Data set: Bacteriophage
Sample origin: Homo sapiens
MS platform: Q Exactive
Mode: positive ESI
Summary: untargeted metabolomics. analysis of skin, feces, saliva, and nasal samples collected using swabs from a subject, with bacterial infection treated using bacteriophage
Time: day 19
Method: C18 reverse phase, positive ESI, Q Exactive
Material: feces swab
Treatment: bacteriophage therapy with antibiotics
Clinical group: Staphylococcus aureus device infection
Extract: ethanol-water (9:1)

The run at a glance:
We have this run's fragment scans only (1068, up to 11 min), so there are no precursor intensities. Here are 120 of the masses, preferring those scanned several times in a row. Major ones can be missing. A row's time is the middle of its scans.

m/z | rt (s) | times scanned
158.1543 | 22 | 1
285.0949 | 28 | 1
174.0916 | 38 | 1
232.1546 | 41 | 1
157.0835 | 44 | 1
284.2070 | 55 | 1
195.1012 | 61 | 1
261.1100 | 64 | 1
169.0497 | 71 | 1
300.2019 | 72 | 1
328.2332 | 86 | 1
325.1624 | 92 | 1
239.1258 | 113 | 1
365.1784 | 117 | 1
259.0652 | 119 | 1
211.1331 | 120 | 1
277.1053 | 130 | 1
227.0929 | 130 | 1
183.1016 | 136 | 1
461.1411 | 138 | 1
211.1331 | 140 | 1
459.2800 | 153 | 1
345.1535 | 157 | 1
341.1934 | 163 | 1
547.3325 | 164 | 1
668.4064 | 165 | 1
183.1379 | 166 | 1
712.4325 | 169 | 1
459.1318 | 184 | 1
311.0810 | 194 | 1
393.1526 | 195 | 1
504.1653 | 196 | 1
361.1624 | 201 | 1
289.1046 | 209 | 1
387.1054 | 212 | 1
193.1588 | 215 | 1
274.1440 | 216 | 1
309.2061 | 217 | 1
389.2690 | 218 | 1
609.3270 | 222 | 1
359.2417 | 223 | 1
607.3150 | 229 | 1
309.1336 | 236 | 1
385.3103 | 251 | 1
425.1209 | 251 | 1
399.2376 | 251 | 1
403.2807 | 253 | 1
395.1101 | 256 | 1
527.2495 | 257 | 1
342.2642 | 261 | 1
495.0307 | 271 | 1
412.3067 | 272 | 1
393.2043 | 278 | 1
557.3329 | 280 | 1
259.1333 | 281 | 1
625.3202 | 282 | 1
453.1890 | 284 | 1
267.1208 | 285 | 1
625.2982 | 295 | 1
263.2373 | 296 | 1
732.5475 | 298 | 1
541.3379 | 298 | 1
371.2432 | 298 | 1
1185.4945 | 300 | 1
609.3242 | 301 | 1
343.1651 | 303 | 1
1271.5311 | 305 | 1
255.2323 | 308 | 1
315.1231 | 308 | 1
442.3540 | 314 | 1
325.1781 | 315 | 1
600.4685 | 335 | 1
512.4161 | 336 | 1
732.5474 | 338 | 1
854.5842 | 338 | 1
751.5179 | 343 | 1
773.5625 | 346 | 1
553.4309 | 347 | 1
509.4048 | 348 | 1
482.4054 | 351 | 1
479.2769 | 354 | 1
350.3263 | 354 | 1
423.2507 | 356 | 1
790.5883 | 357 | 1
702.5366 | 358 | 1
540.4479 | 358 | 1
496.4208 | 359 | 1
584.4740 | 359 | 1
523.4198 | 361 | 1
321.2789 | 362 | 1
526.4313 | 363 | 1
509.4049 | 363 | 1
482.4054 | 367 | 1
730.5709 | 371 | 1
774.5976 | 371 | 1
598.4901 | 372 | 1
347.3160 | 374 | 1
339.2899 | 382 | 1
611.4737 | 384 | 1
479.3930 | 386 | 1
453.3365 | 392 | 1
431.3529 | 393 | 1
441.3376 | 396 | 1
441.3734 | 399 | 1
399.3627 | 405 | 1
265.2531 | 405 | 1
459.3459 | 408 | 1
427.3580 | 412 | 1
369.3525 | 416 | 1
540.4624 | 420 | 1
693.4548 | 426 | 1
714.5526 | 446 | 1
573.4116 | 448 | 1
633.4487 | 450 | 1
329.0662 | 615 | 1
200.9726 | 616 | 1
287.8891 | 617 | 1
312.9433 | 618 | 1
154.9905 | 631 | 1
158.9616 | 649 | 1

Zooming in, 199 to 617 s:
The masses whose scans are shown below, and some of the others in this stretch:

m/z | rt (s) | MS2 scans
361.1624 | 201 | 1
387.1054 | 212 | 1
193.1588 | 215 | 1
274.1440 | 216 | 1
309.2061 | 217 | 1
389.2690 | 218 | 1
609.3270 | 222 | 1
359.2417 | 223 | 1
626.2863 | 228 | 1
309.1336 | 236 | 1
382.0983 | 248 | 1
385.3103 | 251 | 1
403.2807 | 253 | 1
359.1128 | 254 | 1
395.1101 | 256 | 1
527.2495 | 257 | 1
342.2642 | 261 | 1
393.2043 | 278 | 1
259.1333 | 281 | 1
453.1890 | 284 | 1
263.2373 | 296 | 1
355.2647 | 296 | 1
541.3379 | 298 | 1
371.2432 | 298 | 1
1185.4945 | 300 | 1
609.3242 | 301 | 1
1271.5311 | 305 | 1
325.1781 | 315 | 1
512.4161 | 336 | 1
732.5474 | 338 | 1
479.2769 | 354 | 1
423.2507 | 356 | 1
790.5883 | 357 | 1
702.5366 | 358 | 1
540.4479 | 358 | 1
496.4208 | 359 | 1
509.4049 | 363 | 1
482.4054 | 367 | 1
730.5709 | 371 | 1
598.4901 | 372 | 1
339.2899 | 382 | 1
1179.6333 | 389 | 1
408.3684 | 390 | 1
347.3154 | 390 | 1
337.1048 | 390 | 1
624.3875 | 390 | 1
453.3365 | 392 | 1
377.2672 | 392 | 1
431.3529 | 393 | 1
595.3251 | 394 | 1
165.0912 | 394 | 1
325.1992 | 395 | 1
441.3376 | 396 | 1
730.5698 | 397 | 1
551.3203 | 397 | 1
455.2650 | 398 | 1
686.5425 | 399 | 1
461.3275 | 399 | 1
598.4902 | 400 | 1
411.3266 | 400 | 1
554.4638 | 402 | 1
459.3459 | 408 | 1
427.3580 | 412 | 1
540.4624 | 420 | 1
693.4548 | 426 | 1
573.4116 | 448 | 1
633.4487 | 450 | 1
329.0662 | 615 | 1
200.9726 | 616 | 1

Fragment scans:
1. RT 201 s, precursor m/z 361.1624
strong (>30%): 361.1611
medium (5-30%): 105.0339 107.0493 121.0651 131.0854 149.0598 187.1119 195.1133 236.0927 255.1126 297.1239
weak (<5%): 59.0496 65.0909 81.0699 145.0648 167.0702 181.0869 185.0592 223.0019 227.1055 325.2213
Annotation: Tentative composition C18H26NaO6+. This ion alone may not settle the call.
Fragment ions: 59.0496 C3H7O+; 81.0699 C6H9+; 105.0339 C7H5O+; 107.0493 C7H7O+; 121.0651 C8H9O+; 131.0854 C10H11+; 145.0648 C10H9O+; 149.0598 C9H9O2+; 167.0702 C9H11O3+ loss of C9H15NaO3; 181.0869 C10H13O3+ loss of C8H13NaO3; 185.0592 C12H9O2+; 187.1119 C13H15O+ loss of C5H11NaO5; 227.1055 C13H16NaO2+ loss of C5H10O4; 361.1611 C18H26NaO6+ precursor

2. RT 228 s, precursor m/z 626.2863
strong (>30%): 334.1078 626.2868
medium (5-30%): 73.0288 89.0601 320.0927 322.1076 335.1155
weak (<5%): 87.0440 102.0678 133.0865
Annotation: Ranked ion formulas (unconfirmed): C36H40N3O7+ 0.24. Small ions: 89.0601 C4H9O2+, 73.0288 C3H5O2+.

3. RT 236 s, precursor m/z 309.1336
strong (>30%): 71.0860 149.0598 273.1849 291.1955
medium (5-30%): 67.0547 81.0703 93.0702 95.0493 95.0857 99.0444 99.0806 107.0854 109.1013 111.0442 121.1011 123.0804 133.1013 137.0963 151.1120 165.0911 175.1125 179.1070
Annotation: Ion C16H21O6+, likely [M+H]+ of C16H20O6; structure open. This scan alone may not settle the call.
Structure candidates for C16H20O6 [M+H]+, most likely first: CC(=O)CCC(=O)OCCOCCOC(=O)c1ccccc1 (in silico), p=19%; other, p=81%
Fragment ions: 67.0547 C5H7+; 71.0860 C5H11+; 81.0703 C6H9+; 93.0702 C7H9+; 95.0493 C6H7O+; 95.0857 C7H11+; 99.0444 C5H7O2+; 99.0806 C6H11O+; 107.0854 C8H11+; 109.1013 C8H13+; 111.0442 C6H7O2+ loss of C10H14O4; 121.1011 C9H13+ loss of C7H8O6; 123.0804 C8H11O+ loss of C8H10O5; 133.1013 C10H13+ loss of C6H8O6; 137.0963 C9H13O+ loss of C7H8O5; 149.0598 C9H9O2+ loss of C7H12O4; 151.1120 C10H15O+ loss of C6H6O5; 165.0911 C10H13O2+ loss of C6H8O4; 175.1125 C12H15O+ loss of C4H6O5; 179.1070 C11H15O2+ loss of C5H6O4

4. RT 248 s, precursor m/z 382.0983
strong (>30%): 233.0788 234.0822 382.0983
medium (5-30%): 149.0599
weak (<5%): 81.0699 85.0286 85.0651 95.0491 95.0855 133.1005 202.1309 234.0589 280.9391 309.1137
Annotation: Tentative composition C19H18NaO7+. What was isolated is the M+1 isotope of that ion.

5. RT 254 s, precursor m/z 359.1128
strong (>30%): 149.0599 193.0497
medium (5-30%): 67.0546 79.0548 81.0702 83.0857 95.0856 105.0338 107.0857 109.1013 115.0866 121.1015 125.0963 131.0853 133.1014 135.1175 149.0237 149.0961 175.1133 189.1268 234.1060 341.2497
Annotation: Ion C19H19O7+, likely [M+H]+ of C19H18O7; structure open.
Fragment ions: 67.0546 C5H7+; 79.0548 C6H7+; 81.0702 C6H9+; 83.0857 C6H11+; 95.0856 C7H11+; 105.0338 C7H5O+; 107.0857 C8H11+; 109.1013 C8H13+; 121.1015 C9H13+; 125.0963 C8H13O+; 131.0853 C10H11+; 133.1014 C10H13+; 149.0237 C8H5O3+; 149.0599 C9H9O2+; 149.0961 C10H13O+; 193.0497 C10H9O4+ loss of C9H10O3

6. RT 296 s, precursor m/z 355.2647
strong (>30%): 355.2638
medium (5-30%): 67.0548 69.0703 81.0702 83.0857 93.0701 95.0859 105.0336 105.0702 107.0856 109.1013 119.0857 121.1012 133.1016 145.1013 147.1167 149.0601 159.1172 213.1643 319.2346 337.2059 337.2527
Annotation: Tentative composition C24H35O2+.
Fragment ions: 67.0548 C5H7+; 69.0703 C5H9+; 81.0702 C6H9+; 83.0857 C6H11+; 93.0701 C7H9+; 95.0859 C7H11+; 105.0336 C7H5O+; 105.0702 C8H9+; 107.0856 C8H11+; 109.1013 C8H13+; 119.0857 C9H11+; 121.1012 C9H13+; 133.1016 C10H13+; 145.1013 C11H13+; 147.1167 C11H15+; 149.0601 C9H9O2+; 159.1172 C12H15+ loss of C12H20O2; 213.1643 C16H21+ loss of C8H14O2; 337.2527 C24H33O+ loss of H2O; 355.2638 C24H35O2+ precursor

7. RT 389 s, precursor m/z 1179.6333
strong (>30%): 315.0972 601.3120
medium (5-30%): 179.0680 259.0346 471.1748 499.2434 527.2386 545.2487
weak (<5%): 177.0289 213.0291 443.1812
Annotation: Tentative composition C56H102NaO20P2+. This ion alone may not settle the call. Some main peaks are unassigned, so the spectrum may be mixed.

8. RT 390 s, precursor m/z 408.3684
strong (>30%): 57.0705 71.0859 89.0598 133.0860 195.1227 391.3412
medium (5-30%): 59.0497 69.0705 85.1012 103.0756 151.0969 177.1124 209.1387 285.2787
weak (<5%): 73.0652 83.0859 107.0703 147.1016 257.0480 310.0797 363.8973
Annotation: [M+NH4]+ of C22H46O5; a weak lead is 2-[2-[2-(2-tetradecoxyethoxy)ethoxy]ethoxy]ethanol, CCCCCCCCCCCCCCOCCOCCOCCOCCO or something close to it.
Fragment ions: 57.0705 C4H9+; 59.0497 C3H7O+; 69.0705 C5H9+; 71.0859 C5H11+; 85.1012 C6H13+; 103.0756 C5H11O2+; 107.0703 C4H11O3+; 151.0969 C6H15O4+; 195.1227 C8H19O5+; 209.1387 C9H21O5+ loss of C13H29N; 391.3412 C22H47O5+ loss of NH3

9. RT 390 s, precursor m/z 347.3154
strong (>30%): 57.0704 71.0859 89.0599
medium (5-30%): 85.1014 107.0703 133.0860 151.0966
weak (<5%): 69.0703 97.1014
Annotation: Likely 2-[2-(2-tetradecoxyethoxy)ethoxy]ethanol, CCCCCCCCCCCCCCOCCOCCOCCO or a close isomer (C20H42O4, [M+H]+).
Fragment ions: 57.0704 C4H9+; 71.0859 C5H11+; 85.1014 C6H13+; 107.0703 C4H11O3+; 151.0966 C6H15O4+ loss of C14H28

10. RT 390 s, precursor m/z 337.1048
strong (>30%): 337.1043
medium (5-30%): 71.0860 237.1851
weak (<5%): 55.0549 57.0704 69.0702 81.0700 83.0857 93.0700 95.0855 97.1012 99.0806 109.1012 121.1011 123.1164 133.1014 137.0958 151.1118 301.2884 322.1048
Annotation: Ion C18H18NaO5+, likely [M+Na]+ of C18H18O5; structure open.

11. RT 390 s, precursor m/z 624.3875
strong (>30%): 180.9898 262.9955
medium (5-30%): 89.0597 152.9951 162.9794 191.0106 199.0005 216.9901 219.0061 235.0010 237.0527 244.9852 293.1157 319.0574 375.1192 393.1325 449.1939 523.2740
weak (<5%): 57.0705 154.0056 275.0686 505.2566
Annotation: Tentative composition C30H59NO10P+.
Fragment ions: 57.0705 C4H9+; 89.0597 C4H9O2+; 152.9951 C3H6O5P+; 162.9794 C4H4O5P+; 180.9898 C4H6O6P+; 191.0106 C6H8O5P+; 199.0005 C4H8O7P+; 216.9901 C7H6O6P+; 219.0061 C7H8O6P+; 235.0010 C7H8O7P+; 237.0527 C8H14O6P+; 244.9852 C8H6O7P+; 262.9955 C8H8O8P+; 275.0686 C11H16O6P+; 293.1157 C12H22O6P+; 319.0574 C12H16O8P+

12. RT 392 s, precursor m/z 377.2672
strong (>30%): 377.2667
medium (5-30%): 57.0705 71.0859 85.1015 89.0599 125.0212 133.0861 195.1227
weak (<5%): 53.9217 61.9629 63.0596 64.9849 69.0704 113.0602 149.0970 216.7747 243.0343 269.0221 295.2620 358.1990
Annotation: Small ions: 133.0861 C6H13O3+, 113.0602 C6H9O2+, 89.0599 C4H9O2+, 85.1015 C6H13+, 71.0859 C5H11+, 69.0704 C5H9+, 57.0705 C4H9+. Possible markers: 133.0861 (polyethylene glycol unit), 89.0599 (polyethylene glycol unit).

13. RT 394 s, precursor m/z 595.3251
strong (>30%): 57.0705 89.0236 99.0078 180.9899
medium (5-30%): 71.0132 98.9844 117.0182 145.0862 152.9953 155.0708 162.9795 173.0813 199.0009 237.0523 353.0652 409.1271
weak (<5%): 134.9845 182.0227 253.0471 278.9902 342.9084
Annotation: Tentative composition C28H52O11P+.
Fragment ions: 57.0705 C4H9+; 71.0132 C3H3O2+; 89.0236 C3H5O3+; 98.9844 H4O4P+; 99.0078 C4H3O3+; 117.0182 C4H5O4+; 145.0862 C7H13O3+; 152.9953 C3H6O5P+; 155.0708 C8H11O3+; 162.9795 C4H4O5P+; 173.0813 C8H13O4+; 180.9899 C4H6O6P+; 199.0009 C4H8O7P+; 237.0523 C8H14O6P+; 253.0471 C8H14O7P+; 409.1271 C16H26O10P+ loss of C12H26O

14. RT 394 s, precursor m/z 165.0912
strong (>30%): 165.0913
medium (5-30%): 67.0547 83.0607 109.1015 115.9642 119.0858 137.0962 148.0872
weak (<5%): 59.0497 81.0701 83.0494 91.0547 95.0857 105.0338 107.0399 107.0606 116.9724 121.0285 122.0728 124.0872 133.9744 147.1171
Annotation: Ion C10H13O2+, likely [M+H]+ of C10H12O2; structure open.
Structure candidates for C10H12O2 [M+H]+, most likely first: Duroquinone, CC1=C(C)C(=O)C(C)=C(C)C1=O, p=36%; CC1=C2CCC(C)C=C2OC1=O, p=4%; other, p=60%
Fragment ions: 59.0497 C3H7O+ loss of C7H6O; 67.0547 C5H7+ loss of C5H6O2; 81.0701 C6H9+ loss of C4H4O2; 83.0494 C5H7O+ loss of C5H6O; 91.0547 C7H7+ loss of C3H6O2; 95.0857 C7H11+ loss of C3H2O2; 105.0338 C7H5O+ loss of C3H8O; 109.1015 C8H13+ loss of C2O2; 119.0858 C9H11+ loss of CH2O2; 121.0285 C7H5O2+ loss of C3H8; 137.0962 C9H13O+ loss of CO; 165.0913 C10H13O2+ precursor

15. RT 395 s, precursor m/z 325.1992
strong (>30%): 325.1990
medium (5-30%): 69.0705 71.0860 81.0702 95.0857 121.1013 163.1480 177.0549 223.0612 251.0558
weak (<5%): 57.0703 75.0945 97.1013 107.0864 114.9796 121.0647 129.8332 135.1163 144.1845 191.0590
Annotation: Small ions: 163.1480 C12H19+, 121.1013 C9H13+, 121.0647 C8H9O+, 97.1013 C7H13+, 95.0857 C7H11+, 81.0702 C6H9+, 71.0860 C5H11+, 69.0705 C5H9+, 57.0703 C4H9+.

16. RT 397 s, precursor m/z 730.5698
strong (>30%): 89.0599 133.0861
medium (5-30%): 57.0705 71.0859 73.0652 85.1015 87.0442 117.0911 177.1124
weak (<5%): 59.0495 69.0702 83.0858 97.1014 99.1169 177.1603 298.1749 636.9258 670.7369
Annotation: Tentative composition C37H80NO12+.
Structure candidates for C37H76O12 [M+NH4]+, most likely first: CCCCCCCCCCCCCCCOCCOCCOCCOCCOCCOCCOCCOCCOCCOCCOCCO, p=50%; other, p=50%
Fragment ions: 57.0705 C4H9+; 69.0702 C5H9+; 71.0859 C5H11+; 73.0652 C4H9O+; 85.1015 C6H13+; 87.0442 C4H7O2+; 89.0599 C4H9O2+; 97.1014 C7H13+; 117.0911 C6H13O2+; 133.0861 C6H13O3+; 177.1124 C8H17O4+

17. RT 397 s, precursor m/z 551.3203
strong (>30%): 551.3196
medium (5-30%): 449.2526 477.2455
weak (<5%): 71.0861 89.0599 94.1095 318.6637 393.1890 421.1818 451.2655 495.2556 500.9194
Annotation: Ion C28H48NaO9+, likely [M+Na]+ of C28H48O9; structure open. This ion alone may not settle the call.
Fragment ions: 71.0861 C5H11+; 89.0599 C4H9O2+; 393.1890 C19H30NaO7+ loss of C9H18O2; 477.2455 C24H38NaO8+ loss of C4H10O; 495.2556 C24H40NaO9+ loss of C4H8; 551.3196 C28H48NaO9+ precursor

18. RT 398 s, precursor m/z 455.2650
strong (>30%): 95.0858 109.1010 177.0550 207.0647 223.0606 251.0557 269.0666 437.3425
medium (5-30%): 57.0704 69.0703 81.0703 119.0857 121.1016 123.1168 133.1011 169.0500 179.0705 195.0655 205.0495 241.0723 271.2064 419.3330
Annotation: Tentative composition C24H39O8+.
Fragment ions: 57.0704 C4H9+; 69.0703 C5H9+; 81.0703 C6H9+; 95.0858 C7H11+; 109.1010 C8H13+; 119.0857 C9H11+; 121.1016 C9H13+; 123.1168 C9H15+; 133.1011 C10H13+; 169.0500 C8H9O4+; 177.0550 C10H9O3+; 179.0705 C10H11O3+; 195.0655 C10H11O4+; 205.0495 C11H9O4+; 207.0647 C11H11O4+; 223.0606 C11H11O5+; 269.0666 C12H13O7+ loss of C12H26O; 271.2064 C19H27O+ loss of C5H12O7

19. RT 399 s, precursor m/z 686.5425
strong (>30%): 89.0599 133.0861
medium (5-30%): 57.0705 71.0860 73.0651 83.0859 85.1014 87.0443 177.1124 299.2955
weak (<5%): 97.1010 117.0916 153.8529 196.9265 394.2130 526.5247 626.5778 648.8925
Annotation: [M+NH4]+ of C35H72O11; a weak lead is CCCCCCCCCCCCCCCOCCOCCOCCOCCOCCOCCOCCOCCOCCOCCO or something close to it.
Structure candidates for C35H72O11 [M+NH4]+, most likely first: CCCCCCCCCCCCCCCOCCOCCOCCOCCOCCOCCOCCOCCOCCOCCO, p=40%; other, p=60%
Fragment ions: 57.0705 C4H9+; 71.0860 C5H11+; 73.0651 C4H9O+; 83.0859 C6H11+; 85.1014 C6H13+; 87.0443 C4H7O2+; 89.0599 C4H9O2+; 117.0916 C6H13O2+; 133.0861 C6H13O3+; 177.1124 C8H17O4+; 299.2955 C19H39O2+

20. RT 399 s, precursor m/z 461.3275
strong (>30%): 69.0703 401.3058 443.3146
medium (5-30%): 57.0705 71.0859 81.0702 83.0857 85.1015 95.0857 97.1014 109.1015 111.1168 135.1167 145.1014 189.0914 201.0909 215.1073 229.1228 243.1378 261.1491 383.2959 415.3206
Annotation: Ion formula C28H45O5+; adduct and structure open.
Fragment ions: 57.0705 C4H9+; 69.0703 C5H9+; 71.0859 C5H11+; 81.0702 C6H9+; 83.0857 C6H11+; 85.1015 C6H13+; 95.0857 C7H11+; 97.1014 C7H13+; 109.1015 C8H13+; 111.1168 C8H15+; 135.1167 C10H15+; 145.1014 C11H13+; 189.0914 C12H13O2+; 201.0909 C13H13O2+; 215.1073 C14H15O2+; 229.1228 C15H17O2+; 243.1378 C16H19O2+; 261.1491 C16H21O3+; 383.2959 C26H39O2+ loss of C2H6O3; 401.3058 C26H41O3+ loss of C2H4O2; 415.3206 C27H43O3+ loss of CH2O2

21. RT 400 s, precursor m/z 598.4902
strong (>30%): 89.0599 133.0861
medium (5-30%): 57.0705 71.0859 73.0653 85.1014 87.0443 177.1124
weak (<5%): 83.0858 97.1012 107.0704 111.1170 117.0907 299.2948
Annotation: [M+NH4]+ of C31H64O9; a weak lead is CCCCCCCCCCCCCCCOCCOCCOCCOCCOCCOCCOCCOCCO or something close to it.
Fragment ions: 57.0705 C4H9+; 71.0859 C5H11+; 73.0653 C4H9O+; 85.1014 C6H13+; 87.0443 C4H7O2+; 97.1012 C7H13+; 117.0907 C6H13O2+

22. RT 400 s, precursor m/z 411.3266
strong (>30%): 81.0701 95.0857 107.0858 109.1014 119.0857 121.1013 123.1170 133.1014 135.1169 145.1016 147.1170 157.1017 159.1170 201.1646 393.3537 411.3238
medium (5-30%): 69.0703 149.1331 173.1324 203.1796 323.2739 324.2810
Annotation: Small ions: 173.1324 C13H17+, 159.1170 C12H15+, 157.1017 C12H13+, 149.1331 C11H17+, 147.1170 C11H15+, 145.1016 C11H13+, 135.1169 C10H15+, 133.1014 C10H13+, 123.1170 C9H15+, 121.1013 C9H13+, 119.0857 C9H11+, 109.1014 C8H13+, 107.0858 C8H11+, 95.0857 C7H11+, 81.0701 C6H9+, 69.0703 C5H9+.

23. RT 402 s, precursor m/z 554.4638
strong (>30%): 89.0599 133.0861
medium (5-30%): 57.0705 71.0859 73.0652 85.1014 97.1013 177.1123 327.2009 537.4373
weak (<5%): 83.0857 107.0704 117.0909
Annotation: [M+NH4]+ of C29H60O8; a weak lead is CCCCCCCCCCCCCCCOCCOCCOCCOCCOCCOCCOCCO or something close to it. Class: Organooxygen compounds.
Fragment ions: 57.0705 C4H9+; 71.0859 C5H11+; 73.0652 C4H9O+; 85.1014 C6H13+; 97.1013 C7H13+; 117.0909 C6H13O2+; 327.2009 C14H31O8+; 537.4373 C29H61O8+ loss of NH3

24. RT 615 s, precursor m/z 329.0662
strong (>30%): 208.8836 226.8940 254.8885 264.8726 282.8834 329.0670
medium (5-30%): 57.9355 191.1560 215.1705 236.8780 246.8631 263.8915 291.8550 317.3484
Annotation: Likely inorganic or metal-containing ion.

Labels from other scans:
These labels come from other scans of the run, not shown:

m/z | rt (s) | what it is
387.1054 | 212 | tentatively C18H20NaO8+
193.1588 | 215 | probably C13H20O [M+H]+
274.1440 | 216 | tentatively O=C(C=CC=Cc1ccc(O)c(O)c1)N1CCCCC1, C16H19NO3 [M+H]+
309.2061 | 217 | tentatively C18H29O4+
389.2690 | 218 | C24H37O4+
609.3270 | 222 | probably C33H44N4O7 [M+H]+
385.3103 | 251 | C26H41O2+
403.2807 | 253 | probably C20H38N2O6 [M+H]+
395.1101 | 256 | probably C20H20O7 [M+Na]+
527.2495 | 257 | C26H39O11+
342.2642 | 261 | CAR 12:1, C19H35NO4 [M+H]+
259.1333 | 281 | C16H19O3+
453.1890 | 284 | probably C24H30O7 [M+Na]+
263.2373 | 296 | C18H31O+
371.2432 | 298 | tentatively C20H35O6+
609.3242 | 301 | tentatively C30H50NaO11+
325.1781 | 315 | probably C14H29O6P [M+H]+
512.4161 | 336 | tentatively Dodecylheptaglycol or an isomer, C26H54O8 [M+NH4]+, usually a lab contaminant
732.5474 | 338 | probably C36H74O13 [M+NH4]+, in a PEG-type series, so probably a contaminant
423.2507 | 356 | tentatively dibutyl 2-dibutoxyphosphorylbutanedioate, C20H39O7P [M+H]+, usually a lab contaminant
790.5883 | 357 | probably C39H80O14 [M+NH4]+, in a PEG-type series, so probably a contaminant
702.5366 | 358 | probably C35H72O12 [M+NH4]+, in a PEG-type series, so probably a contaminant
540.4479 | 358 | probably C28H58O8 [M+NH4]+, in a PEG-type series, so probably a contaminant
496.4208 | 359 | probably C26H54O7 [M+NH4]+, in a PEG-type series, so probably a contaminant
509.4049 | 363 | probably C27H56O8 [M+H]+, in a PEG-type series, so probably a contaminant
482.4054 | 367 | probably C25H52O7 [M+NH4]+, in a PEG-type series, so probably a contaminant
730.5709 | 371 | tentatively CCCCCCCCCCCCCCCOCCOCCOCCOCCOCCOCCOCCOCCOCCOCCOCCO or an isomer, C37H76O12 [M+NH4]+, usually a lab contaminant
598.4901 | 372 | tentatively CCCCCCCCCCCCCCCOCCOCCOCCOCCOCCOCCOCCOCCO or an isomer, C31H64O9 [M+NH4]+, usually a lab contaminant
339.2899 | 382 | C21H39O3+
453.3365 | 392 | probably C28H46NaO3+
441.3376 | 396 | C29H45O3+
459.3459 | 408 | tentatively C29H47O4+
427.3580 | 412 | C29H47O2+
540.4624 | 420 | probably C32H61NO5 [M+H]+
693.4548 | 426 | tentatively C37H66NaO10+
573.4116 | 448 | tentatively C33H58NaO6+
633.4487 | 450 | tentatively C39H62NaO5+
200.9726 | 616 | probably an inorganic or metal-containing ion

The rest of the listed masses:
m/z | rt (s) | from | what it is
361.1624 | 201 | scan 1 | tentatively C18H26NaO6+
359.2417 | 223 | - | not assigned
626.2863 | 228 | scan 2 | not assigned
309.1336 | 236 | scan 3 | probably C16H20O6 [M+H]+
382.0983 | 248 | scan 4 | perhaps an isotope peak of C19H18NaO7+
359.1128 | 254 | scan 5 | probably C19H18O7 [M+H]+
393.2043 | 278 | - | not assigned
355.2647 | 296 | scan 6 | tentatively C24H35O2+
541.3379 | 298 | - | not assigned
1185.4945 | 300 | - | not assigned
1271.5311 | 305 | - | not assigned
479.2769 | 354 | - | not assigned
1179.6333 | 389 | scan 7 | tentatively C56H102NaO20P2+ (the spectrum may be mixed)
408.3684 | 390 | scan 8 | tentatively 2-[2-[2-(2-tetradecoxyethoxy)ethoxy]ethoxy]ethanol or an isomer, C22H46O5 [M+NH4]+, usually a lab contaminant
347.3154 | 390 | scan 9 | likely 2-[2-(2-tetradecoxyethoxy)ethoxy]ethanol or an isomer, C20H42O4 [M+H]+, usually a lab contaminant
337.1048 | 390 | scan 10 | probably C18H18O5 [M+Na]+
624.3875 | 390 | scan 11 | tentatively C30H59NO10P+
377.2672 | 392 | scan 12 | not assigned
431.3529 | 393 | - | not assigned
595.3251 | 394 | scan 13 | tentatively C28H52O11P+
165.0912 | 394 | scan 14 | probably C10H12O2 [M+H]+
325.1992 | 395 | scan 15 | not assigned
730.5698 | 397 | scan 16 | tentatively C37H80NO12+
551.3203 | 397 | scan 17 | probably C28H48O9 [M+Na]+
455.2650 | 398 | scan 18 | tentatively C24H39O8+
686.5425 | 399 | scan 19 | tentatively CCCCCCCCCCCCCCCOCCOCCOCCOCCOCCOCCOCCOCCOCCOCCO or an isomer, C35H72O11 [M+NH4]+, usually a lab contaminant
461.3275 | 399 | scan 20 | C28H45O5+
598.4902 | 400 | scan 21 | tentatively CCCCCCCCCCCCCCCOCCOCCOCCOCCOCCOCCOCCOCCO or an isomer, C31H64O9 [M+NH4]+, usually a lab contaminant
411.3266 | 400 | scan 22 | not assigned
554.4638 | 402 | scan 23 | tentatively CCCCCCCCCCCCCCCOCCOCCOCCOCCOCCOCCOCCO or an isomer, C29H60O8 [M+NH4]+, usually a lab contaminant
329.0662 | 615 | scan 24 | probably an inorganic or metal-containing ion